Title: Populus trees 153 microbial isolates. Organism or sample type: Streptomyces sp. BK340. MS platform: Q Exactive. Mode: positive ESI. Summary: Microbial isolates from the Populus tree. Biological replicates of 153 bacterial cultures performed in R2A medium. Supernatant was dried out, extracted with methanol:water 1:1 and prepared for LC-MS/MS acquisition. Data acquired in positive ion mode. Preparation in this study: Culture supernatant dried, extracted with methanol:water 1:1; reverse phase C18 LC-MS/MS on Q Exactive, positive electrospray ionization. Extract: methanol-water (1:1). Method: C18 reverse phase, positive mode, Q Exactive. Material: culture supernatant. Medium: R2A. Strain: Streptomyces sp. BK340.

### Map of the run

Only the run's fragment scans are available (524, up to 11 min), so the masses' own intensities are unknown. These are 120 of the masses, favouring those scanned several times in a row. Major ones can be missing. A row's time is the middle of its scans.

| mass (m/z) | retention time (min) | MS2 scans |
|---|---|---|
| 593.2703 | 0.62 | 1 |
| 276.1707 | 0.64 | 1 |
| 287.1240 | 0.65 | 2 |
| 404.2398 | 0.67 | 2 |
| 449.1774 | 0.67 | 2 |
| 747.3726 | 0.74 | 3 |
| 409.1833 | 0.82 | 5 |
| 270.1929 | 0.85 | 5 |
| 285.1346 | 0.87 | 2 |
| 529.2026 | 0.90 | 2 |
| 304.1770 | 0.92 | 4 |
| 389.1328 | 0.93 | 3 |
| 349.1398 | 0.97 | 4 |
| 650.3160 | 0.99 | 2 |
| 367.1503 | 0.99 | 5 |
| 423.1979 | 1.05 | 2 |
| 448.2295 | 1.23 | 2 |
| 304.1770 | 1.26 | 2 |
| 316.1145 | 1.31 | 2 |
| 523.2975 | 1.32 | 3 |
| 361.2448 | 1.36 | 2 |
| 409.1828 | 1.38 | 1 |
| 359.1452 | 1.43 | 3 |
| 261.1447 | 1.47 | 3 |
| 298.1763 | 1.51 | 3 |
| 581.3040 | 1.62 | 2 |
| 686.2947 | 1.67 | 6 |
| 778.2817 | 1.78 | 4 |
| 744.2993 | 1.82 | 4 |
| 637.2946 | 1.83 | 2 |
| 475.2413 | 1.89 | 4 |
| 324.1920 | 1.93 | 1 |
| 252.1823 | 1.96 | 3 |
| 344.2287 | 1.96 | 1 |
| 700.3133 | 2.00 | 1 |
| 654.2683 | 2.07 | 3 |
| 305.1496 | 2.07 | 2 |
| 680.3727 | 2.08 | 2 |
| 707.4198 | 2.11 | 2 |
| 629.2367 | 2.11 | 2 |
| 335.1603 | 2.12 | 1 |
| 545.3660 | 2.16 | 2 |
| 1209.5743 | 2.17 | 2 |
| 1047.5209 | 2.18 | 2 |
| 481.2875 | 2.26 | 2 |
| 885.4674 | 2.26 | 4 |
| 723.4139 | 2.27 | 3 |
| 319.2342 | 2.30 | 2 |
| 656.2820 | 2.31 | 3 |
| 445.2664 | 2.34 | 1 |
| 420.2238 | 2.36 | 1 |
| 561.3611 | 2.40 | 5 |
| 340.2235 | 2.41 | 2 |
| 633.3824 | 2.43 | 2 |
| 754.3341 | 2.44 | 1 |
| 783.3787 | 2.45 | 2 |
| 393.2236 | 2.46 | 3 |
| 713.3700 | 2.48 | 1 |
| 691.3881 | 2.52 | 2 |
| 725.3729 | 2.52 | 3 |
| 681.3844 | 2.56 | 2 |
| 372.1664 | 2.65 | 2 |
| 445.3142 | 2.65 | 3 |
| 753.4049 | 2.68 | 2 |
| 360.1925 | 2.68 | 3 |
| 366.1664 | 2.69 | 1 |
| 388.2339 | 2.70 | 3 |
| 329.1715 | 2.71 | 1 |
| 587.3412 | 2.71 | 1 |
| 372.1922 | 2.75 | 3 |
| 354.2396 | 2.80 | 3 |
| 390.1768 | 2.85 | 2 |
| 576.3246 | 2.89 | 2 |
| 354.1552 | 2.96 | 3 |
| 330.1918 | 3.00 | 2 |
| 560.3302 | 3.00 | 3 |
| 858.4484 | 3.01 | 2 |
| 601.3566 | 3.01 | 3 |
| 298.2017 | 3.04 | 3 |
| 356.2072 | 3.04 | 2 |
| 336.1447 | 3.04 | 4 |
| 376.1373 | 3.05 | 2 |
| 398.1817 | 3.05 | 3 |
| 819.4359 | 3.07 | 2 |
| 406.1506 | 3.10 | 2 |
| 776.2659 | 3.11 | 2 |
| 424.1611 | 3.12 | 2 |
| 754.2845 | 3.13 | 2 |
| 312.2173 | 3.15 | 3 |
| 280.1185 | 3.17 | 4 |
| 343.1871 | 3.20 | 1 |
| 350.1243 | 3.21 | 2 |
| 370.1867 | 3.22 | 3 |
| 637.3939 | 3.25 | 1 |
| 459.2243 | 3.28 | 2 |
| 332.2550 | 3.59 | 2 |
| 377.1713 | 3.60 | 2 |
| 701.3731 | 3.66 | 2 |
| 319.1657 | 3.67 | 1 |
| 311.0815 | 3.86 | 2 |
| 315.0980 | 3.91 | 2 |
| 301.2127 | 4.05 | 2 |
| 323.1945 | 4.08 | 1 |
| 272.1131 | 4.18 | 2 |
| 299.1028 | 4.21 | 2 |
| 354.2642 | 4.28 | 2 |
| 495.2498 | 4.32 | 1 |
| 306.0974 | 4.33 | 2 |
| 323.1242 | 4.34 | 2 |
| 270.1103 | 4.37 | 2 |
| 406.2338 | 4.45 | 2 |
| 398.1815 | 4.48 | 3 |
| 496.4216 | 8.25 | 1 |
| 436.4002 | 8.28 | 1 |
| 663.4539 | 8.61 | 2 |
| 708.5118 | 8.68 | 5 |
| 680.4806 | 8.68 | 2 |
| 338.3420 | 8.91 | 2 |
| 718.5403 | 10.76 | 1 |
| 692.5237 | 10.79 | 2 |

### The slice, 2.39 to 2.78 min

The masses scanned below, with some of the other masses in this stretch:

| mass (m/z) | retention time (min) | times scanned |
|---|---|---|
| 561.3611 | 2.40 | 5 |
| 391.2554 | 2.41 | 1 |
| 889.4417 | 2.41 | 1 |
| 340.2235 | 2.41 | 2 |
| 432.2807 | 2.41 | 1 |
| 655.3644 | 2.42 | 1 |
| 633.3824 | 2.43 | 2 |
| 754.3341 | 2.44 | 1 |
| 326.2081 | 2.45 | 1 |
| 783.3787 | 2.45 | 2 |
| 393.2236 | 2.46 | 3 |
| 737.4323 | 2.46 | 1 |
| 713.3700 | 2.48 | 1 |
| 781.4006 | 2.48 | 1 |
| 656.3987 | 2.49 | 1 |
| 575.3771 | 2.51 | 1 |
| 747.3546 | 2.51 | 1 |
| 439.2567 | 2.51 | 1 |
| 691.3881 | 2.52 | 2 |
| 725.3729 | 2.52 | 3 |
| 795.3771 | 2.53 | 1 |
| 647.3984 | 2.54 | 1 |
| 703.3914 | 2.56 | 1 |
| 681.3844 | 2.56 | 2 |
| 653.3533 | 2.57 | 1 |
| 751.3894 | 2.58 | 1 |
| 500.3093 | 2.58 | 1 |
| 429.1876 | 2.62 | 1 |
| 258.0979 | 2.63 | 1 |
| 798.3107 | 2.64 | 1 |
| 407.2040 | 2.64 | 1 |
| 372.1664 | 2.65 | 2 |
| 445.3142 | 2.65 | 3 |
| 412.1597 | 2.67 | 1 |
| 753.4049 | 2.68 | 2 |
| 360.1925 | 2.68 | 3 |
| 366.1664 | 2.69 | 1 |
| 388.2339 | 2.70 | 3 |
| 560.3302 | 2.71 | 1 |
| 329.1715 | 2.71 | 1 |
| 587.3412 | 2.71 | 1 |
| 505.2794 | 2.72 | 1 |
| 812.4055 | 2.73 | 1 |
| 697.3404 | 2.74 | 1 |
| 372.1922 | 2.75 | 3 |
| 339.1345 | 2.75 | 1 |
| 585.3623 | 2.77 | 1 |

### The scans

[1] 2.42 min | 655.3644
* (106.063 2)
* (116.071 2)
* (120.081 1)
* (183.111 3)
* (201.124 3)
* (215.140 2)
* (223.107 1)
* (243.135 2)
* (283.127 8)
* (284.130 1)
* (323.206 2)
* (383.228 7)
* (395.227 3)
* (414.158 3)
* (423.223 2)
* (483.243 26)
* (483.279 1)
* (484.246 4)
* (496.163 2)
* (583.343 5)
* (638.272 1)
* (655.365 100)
Likely formula C28H52N6O10 ([M+Na]+, ion C28H52N6NaO10+). Another ion of the same compound would help confirm this.
Peaks:
- m/z 106.063 C5H9NNa+
- m/z 116.071 C5H10NO2+
- m/z 120.081 C8H10N+
- m/z 183.111 C7H16N2NaO2+
- m/z 215.140 C10H19N2O3+
- m/z 283.127 C11H20N2NaO5+
- m/z 483.243 C20H36N4NaO8+ loss of C8H16N2O2
- m/z 583.343 C25H48N6NaO8+ loss of C3H4O2
- m/z 655.365 C28H52N6NaO10+ (precursor)

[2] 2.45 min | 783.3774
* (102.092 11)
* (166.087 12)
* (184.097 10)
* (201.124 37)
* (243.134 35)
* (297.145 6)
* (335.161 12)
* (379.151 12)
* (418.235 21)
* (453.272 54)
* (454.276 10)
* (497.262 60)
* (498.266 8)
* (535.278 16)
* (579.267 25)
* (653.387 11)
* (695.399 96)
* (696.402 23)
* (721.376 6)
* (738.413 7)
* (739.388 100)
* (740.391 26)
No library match. No formula scored well. Precursor loses CO2 to 739.388. By mass alone: 166.087 C9H12NO2+, 102.092 C5H12NO+.

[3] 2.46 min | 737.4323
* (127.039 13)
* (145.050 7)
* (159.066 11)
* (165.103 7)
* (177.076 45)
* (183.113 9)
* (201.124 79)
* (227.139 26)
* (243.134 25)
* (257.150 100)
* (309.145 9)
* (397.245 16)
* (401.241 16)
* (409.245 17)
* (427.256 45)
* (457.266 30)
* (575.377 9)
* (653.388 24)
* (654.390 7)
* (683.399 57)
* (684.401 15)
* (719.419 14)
Level 4: C39H54F2N8O4 | [M+H]+.
Peaks:
- m/z 145.050 C6H9O4+
- m/z 159.066 C7H11O4+
- m/z 183.113 C9H15N2O2+
- m/z 227.139 C11H19N2O3+
- m/z 243.134 C11H19N2O4+
- m/z 257.150 C12H21N2O4+
- m/z 309.145 C21H19F2+
- m/z 683.399 C39H49F2N8O+ loss of 3 H2O
- m/z 719.419 C39H53F2N8O3+ loss of H2O

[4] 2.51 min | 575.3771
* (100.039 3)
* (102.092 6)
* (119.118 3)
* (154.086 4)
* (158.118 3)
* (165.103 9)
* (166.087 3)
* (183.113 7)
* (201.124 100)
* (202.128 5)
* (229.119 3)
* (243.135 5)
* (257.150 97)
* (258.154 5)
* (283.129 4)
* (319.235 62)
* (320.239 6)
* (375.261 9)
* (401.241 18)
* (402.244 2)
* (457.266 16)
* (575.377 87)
Level 3: related to the [M+H]+ ion of deferoxamine, CC(=O)N(O)CCCCCNC(=O)CCC(=O)N(O)CCCCCNC(=O)CCC(=O)N(O)CCCCCN, with +CH2 (+14.0157 Da). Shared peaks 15, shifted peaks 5. So [M+H]+ of C26H50N6O8. Suggests one more CH2 (methylated form or homolog). The link is tentative.
Peaks:
- m/z 100.039 C4H6NO2+
- m/z 102.092 C5H12NO+
- m/z 119.118 C5H15N2O+
- m/z 154.086 C8H12NO2+
- m/z 158.118 C8H16NO2+
- m/z 165.103 C9H13N2O+
- m/z 166.087 C9H12NO2+
- m/z 183.113 C9H15N2O2+
- m/z 257.150 C12H21N2O4+
- m/z 283.129 C13H19N2O5+
- m/z 319.235 C14H31N4O4+
- m/z 375.261 C17H35N4O5+
- m/z 401.241 C18H33N4O6+ loss of C8H18N2O2
- m/z 457.266 C21H37N4O7+ loss of C5H14N2O
- m/z 575.377 C26H51N6O8+ (precursor)

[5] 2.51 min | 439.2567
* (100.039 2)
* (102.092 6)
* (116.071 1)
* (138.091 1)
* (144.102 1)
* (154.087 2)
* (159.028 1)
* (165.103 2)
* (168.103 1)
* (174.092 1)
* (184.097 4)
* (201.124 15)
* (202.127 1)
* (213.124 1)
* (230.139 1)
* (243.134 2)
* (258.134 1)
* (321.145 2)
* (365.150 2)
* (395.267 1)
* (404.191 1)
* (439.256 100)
Best ion formula, uncertain: C21H35N4O6+.
Peaks:
- m/z 100.039 C4H6NO2+
- m/z 102.092 C5H12NO+
- m/z 116.071 C5H10NO2+
- m/z 138.091 C8H12NO+
- m/z 144.102 C7H14NO2+
- m/z 154.087 C8H12NO2+
- m/z 159.028 C6H7O5+
- m/z 165.103 C9H13N2O+
- m/z 174.092 C11H12NO+
- m/z 184.097 C9H14NO3+
- m/z 213.124 C10H17N2O3+
- m/z 230.139 C11H20NO4+
- m/z 243.134 C11H19N2O4+ loss of C10H16N2O2
- m/z 258.134 C12H20NO5+ loss of C9H15N3O
- m/z 321.145 C16H21N2O5+ loss of C5H14N2O
- m/z 395.267 C20H35N4O4+ loss of CO2
- m/z 439.256 C21H35N4O6+ (precursor)

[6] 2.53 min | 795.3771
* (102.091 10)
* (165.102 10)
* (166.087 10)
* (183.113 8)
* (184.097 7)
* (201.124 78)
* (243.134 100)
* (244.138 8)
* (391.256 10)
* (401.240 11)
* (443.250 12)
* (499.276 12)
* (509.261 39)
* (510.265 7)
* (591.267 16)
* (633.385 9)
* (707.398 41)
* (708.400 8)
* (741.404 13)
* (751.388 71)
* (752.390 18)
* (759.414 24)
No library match. No formula scored well. Precursor loses CO2 to 751.388. By mass alone: 166.087 C9H12NO2+, 165.102 C9H13N2O+, 102.091 C5H12NO+.

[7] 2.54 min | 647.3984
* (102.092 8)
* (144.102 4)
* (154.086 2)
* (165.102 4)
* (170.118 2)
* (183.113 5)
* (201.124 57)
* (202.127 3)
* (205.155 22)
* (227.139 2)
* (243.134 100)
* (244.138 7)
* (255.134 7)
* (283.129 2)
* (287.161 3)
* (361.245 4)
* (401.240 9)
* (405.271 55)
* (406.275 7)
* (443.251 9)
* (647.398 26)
Likely formula C29H54N6O10 ([M+H]+, ion C29H55N6O10+). Class: Fatty Acyls.
Peaks:
- m/z 102.092 C5H12NO+
- m/z 165.102 C9H13N2O+
- m/z 183.113 C9H15N2O2+
- m/z 205.155 C9H21N2O3+
- m/z 243.134 C11H19N2O4+
- m/z 255.134 C12H19N2O4+
- m/z 401.240 C18H33N4O6+
- m/z 405.271 C18H37N4O6+
- m/z 443.251 C20H35N4O7+
- m/z 647.398 C29H55N6O10+ (precursor)

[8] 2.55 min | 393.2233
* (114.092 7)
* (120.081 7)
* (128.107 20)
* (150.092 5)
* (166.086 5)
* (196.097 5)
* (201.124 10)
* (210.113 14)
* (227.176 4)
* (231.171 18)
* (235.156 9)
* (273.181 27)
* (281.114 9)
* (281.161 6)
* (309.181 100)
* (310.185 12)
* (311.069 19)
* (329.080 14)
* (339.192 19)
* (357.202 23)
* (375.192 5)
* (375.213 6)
Best ion formula, uncertain: C17H33N2O8+.
Peaks:
- m/z 114.092 C6H12NO+
- m/z 120.081 C8H10N+
- m/z 128.107 C7H14NO+
- m/z 150.092 C9H12NO+
- m/z 166.086 C9H12NO2+
- m/z 196.097 C10H14NO3+
- m/z 210.113 C11H16NO3+
- m/z 227.176 C12H23N2O2+ loss of C5H10O6
- m/z 231.171 C11H23N2O3+ loss of C6H10O5
- m/z 273.181 C13H25N2O4+ loss of C4H8O4
- m/z 309.181 C16H25N2O4+
- m/z 339.192 C17H27N2O5+ loss of 3 H2O
- m/z 357.202 C17H29N2O6+ loss of 2 H2O
- m/z 375.213 C17H31N2O7+ loss of H2O

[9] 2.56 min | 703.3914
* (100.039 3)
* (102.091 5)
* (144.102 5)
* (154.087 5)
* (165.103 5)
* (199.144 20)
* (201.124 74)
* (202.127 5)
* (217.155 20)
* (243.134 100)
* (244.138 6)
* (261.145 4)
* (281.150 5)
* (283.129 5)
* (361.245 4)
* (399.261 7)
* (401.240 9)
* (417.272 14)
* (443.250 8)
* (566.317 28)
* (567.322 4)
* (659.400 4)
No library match. No formula scored well. By mass alone: 165.103 C9H13N2O+, 144.102 C7H14NO2+.

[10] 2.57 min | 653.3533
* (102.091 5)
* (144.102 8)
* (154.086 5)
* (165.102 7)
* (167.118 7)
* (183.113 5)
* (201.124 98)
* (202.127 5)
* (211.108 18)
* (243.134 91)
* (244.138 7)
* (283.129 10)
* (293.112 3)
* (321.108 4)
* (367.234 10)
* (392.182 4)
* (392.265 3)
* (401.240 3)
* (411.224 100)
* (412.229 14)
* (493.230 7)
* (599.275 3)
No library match. No formula scored well. By mass alone: 167.118 C9H15N2O+, 165.102 C9H13N2O+, 154.086 C8H12NO2+, 144.102 C7H14NO2+, 102.091 C5H12NO+.

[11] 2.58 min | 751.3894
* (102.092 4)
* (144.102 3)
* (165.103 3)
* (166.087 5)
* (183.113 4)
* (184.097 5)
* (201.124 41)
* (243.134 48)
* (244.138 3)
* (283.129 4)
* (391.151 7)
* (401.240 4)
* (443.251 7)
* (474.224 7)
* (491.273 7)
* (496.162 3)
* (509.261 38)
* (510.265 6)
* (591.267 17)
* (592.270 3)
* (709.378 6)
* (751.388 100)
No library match. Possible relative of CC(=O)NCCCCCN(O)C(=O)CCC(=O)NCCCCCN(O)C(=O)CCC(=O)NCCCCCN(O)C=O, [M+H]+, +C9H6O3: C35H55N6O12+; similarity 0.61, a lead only. No formula scored well. Precursor loses C2H2O to 709.378. By mass alone: 165.103 C9H13N2O+, 144.102 C7H14NO2+, 102.092 C5H12NO+.

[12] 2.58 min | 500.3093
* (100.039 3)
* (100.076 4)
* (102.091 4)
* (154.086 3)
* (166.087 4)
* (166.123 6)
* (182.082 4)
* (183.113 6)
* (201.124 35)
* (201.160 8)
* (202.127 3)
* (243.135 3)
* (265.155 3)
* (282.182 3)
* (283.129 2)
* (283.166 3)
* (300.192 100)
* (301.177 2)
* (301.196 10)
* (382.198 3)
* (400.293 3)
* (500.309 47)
Likely formula C23H41N5O7 ([M+H]+, ion C23H42N5O7+).
Peaks:
- m/z 100.076 C5H10NO+
- m/z 102.091 C5H12NO+
- m/z 166.087 C9H12NO2+
- m/z 166.123 C10H16NO+
- m/z 183.113 C9H15N2O2+
- m/z 201.160 C10H21N2O2+
- m/z 300.192 C14H26N3O4+
- m/z 500.309 C23H42N5O7+ (precursor)

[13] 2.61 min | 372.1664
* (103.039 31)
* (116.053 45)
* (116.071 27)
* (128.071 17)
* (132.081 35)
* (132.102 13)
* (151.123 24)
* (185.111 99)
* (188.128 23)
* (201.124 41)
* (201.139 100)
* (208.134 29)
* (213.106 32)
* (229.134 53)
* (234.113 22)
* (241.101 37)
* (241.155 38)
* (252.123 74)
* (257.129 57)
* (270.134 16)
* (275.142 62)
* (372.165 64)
Composition C17H26NO8+; not identified further. A better scan would help confirm this. Some main peaks are unassigned, so the spectrum may be mixed.

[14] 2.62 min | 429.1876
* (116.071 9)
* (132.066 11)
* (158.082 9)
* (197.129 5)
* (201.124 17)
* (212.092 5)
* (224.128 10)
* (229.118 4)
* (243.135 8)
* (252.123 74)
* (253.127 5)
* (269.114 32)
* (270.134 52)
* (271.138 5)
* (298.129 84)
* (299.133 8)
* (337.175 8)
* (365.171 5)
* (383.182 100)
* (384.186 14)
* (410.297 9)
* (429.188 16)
Best ion formula, uncertain: C19H29N2O9+. Another ion of the same compound would help confirm this.
Peaks:
- m/z 116.071 C5H10NO2+
- m/z 132.066 C5H10NO3+
- m/z 158.082 C7H12NO3+
- m/z 197.129 C10H17N2O2+
- m/z 212.092 C10H14NO4+
- m/z 224.128 C12H18NO3+
- m/z 229.118 C10H17N2O4+
- m/z 243.135 C11H19N2O4+ loss of C8H10O5
- m/z 252.123 C13H18NO4+ loss of C6H11NO5
- m/z 269.114 C12H17N2O5+ loss of C7H12O4
- m/z 270.134 C13H20NO5+ loss of C6H9NO4
- m/z 298.129 C14H20NO6+ loss of C5H9NO3
- m/z 337.175 C17H25N2O5+ loss of C2H4O4
- m/z 365.171 C18H25N2O6+ loss of CH2O2 + H2O
- m/z 383.182 C18H27N2O7+ loss of CH2O2
- m/z 429.188 C19H29N2O9+ (precursor)

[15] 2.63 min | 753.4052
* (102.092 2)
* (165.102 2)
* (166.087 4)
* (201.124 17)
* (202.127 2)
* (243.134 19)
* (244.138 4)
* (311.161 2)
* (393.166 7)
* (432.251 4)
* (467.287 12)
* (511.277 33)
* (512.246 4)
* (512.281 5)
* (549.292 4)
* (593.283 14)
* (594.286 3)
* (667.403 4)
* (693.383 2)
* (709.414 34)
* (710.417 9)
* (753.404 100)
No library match. No formula scored well. Precursor loses CO2 to 709.414, C3H2O3 to 667.403. By mass alone: 166.087 C9H12NO2+, 165.102 C9H13N2O+, 102.092 C5H12NO+.

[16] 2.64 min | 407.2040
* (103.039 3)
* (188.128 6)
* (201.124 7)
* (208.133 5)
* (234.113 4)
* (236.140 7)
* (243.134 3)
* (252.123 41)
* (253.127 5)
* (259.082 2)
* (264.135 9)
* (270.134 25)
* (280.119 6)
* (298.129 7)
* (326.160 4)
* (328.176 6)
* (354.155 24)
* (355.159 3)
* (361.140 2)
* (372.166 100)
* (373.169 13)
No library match. No formula scored well. Precursor loses H2O + NH3 to 372.166.

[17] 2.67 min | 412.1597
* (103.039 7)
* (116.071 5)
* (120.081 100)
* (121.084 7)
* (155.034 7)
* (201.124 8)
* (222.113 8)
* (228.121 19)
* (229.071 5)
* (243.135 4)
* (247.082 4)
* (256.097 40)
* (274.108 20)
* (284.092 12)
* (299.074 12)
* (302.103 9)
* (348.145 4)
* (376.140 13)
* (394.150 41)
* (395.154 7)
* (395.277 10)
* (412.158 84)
Likely formula C19H25NO9 ([M+H]+, ion C19H26NO9+).
Peaks:
- m/z 103.039 C4H7O3+
- m/z 116.071 C5H10NO2+
- m/z 120.081 C8H10N+
- m/z 155.034 C7H7O4+
- m/z 222.113 C12H16NO3+ loss of C7H10O6
- m/z 229.071 C10H13O6+ loss of C9H13NO3
- m/z 274.108 C15H16NO4+ loss of C4H10O5
- m/z 284.092 C16H14NO4+
- m/z 302.103 C16H16NO5+
- m/z 376.140 C19H22NO7+ loss of 2 H2O
- m/z 394.150 C19H24NO8+ loss of H2O
- m/z 412.158 C19H26NO9+ (precursor)

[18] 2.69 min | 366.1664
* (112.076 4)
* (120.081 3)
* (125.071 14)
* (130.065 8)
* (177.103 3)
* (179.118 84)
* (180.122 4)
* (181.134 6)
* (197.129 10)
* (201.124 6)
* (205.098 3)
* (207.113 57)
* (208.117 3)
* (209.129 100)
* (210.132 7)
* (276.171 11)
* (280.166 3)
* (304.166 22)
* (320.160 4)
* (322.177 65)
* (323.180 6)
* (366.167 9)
Likely formula C17H23N3O6 ([M+H]+, ion C17H24N3O6+). Class: Carboxylic acids and derivatives.
Peaks:
- m/z 112.076 C6H10NO+
- m/z 125.071 C6H9N2O+
- m/z 130.065 C9H8N+
- m/z 179.118 C10H15N2O+ loss of C7H9NO5
- m/z 181.134 C10H17N2O+ loss of C7H7NO5
- m/z 197.129 C10H17N2O2+ loss of C7H7NO4
- m/z 207.113 C11H15N2O2+ loss of C6H9NO4
- m/z 209.129 C11H17N2O2+ loss of C6H7NO4
- m/z 276.171 C15H22N3O2+ loss of C2H2O4
- m/z 304.166 C16H22N3O3+ loss of CH2O3
- m/z 322.177 C16H24N3O4+ loss of CO2
- m/z 366.167 C17H24N3O6+ (precursor)

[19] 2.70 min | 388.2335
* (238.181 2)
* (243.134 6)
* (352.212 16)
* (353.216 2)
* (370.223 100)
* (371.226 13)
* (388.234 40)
C19H34NO7+ fits the precursor's mass; [M+H]+ of C19H33NO7. Structure not assigned.
Peaks:
- m/z 352.212 C19H30NO5+ loss of 2 H2O
- m/z 370.223 C19H32NO6+ loss of H2O
- m/z 388.234 C19H34NO7+ (precursor)

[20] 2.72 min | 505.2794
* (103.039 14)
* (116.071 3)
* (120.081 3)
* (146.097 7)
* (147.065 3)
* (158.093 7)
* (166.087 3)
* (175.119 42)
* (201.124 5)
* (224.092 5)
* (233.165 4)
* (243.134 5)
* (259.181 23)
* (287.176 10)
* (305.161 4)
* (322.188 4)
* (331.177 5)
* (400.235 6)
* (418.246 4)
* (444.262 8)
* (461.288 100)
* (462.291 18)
Likely formula C24H36N6O6 ([M+H]+, ion C24H37N6O6+).
Peaks:
- m/z 103.039 C4H7O3+
- m/z 146.097 C10H12N+
- m/z 158.093 C6H12N3O2+
- m/z 175.119 C6H15N4O2+
- m/z 224.092 C11H14NO4+
- m/z 233.165 C14H21N2O+
- m/z 243.134 C11H19N2O4+
- m/z 259.181 C16H23N2O+
- m/z 287.176 C17H23N2O2+
- m/z 322.188 C15H24N5O3+ loss of C9H13NO3
- m/z 331.177 C17H23N4O3+ loss of C7H14N2O3
- m/z 400.235 C21H30N5O3+ loss of C3H7NO3
- m/z 418.246 C21H32N5O4+ loss of C3H5NO2
- m/z 444.262 C23H34N5O4+ loss of CH3NO2
- m/z 461.288 C23H37N6O4+ loss of CO2

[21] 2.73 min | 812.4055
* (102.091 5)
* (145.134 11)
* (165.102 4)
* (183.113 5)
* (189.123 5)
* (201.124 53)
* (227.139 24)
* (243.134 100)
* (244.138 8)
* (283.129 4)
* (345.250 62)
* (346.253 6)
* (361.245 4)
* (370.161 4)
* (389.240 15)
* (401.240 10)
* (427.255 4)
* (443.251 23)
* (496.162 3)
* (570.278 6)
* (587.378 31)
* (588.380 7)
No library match. No formula scored well. By mass alone: 145.134 C7H17N2O+, 102.091 C5H12NO+.

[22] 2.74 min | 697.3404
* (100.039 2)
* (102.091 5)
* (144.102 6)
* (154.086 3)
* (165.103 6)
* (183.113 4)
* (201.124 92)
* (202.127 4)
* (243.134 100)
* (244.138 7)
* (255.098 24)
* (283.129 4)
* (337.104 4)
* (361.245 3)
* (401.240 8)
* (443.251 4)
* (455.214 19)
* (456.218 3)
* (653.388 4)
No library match. Ranked ion formulas (unconfirmed): C31H49N6O12+, score 0.09. By mass alone: 165.103 C9H13N2O+, 144.102 C7H14NO2+.

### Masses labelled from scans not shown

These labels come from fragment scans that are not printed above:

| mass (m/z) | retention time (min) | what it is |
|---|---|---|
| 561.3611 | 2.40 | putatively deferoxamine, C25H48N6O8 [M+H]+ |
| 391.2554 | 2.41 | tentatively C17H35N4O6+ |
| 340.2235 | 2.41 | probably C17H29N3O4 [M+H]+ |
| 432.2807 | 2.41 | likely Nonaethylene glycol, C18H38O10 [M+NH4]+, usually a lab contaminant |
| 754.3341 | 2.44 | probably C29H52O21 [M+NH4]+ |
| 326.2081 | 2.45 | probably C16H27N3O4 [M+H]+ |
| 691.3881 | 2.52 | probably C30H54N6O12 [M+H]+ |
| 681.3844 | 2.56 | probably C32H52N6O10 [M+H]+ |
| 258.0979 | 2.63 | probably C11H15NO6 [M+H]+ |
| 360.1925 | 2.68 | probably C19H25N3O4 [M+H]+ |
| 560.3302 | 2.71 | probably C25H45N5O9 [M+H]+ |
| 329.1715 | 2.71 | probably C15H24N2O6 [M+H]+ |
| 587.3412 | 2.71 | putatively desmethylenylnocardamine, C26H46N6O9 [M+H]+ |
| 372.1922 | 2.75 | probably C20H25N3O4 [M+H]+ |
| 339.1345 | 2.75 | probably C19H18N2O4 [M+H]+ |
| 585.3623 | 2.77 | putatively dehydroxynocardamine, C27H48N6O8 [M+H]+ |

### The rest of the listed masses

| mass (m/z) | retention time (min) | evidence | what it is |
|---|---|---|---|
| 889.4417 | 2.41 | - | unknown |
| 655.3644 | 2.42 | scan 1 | probably C28H52N6O10 [M+Na]+ |
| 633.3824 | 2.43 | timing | probably [M+H]+ of the molecule that gives 655.3644 (C28H52N6O10) |
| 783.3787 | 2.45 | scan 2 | unknown |
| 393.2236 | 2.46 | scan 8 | tentatively C17H33N2O8+ |
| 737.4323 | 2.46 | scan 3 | probably C39H54F2N8O4 [M+H]+ |
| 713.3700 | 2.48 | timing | probably [M+Na]+ of the molecule that gives 691.3881 (C30H54N6O12) |
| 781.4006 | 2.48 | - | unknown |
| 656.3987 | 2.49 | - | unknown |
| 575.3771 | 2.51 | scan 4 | probably C26H50N6O8 [M+H]+ |
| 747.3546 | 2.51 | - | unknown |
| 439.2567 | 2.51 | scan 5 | tentatively C21H35N4O6+ |
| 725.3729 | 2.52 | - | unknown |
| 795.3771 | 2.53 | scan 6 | unknown |
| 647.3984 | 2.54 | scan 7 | probably C29H54N6O10 [M+H]+ |
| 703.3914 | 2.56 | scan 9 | unknown |
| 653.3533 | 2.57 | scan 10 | unknown |
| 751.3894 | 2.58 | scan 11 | unknown |
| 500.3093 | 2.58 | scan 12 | probably C23H41N5O7 [M+H]+ |
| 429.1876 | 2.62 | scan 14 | tentatively C19H29N2O9+ |
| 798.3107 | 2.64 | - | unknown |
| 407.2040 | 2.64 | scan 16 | unknown |
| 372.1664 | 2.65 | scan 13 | probably C17H26NO8+ (the spectrum may be mixed) |
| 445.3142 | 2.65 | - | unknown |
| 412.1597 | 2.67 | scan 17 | probably C19H25NO9 [M+H]+ |
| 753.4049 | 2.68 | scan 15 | unknown |
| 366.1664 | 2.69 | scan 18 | probably C17H23N3O6 [M+H]+ |
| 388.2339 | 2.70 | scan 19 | probably C19H33NO7 [M+H]+ |
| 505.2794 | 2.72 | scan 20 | probably C24H36N6O6 [M+H]+ |
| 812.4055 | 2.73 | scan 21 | unknown |
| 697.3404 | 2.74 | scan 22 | unknown |

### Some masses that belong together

- At 2.42 min, 2 masses probably come from one molecule, C28H52N6O10: 655.3644 [M+Na]+ and 633.3824 [M+H]+.
- At 2.52 min, 2 masses probably come from one molecule, C30H54N6O12: 691.3881 [M+H]+ and 713.3700 [M+Na]+.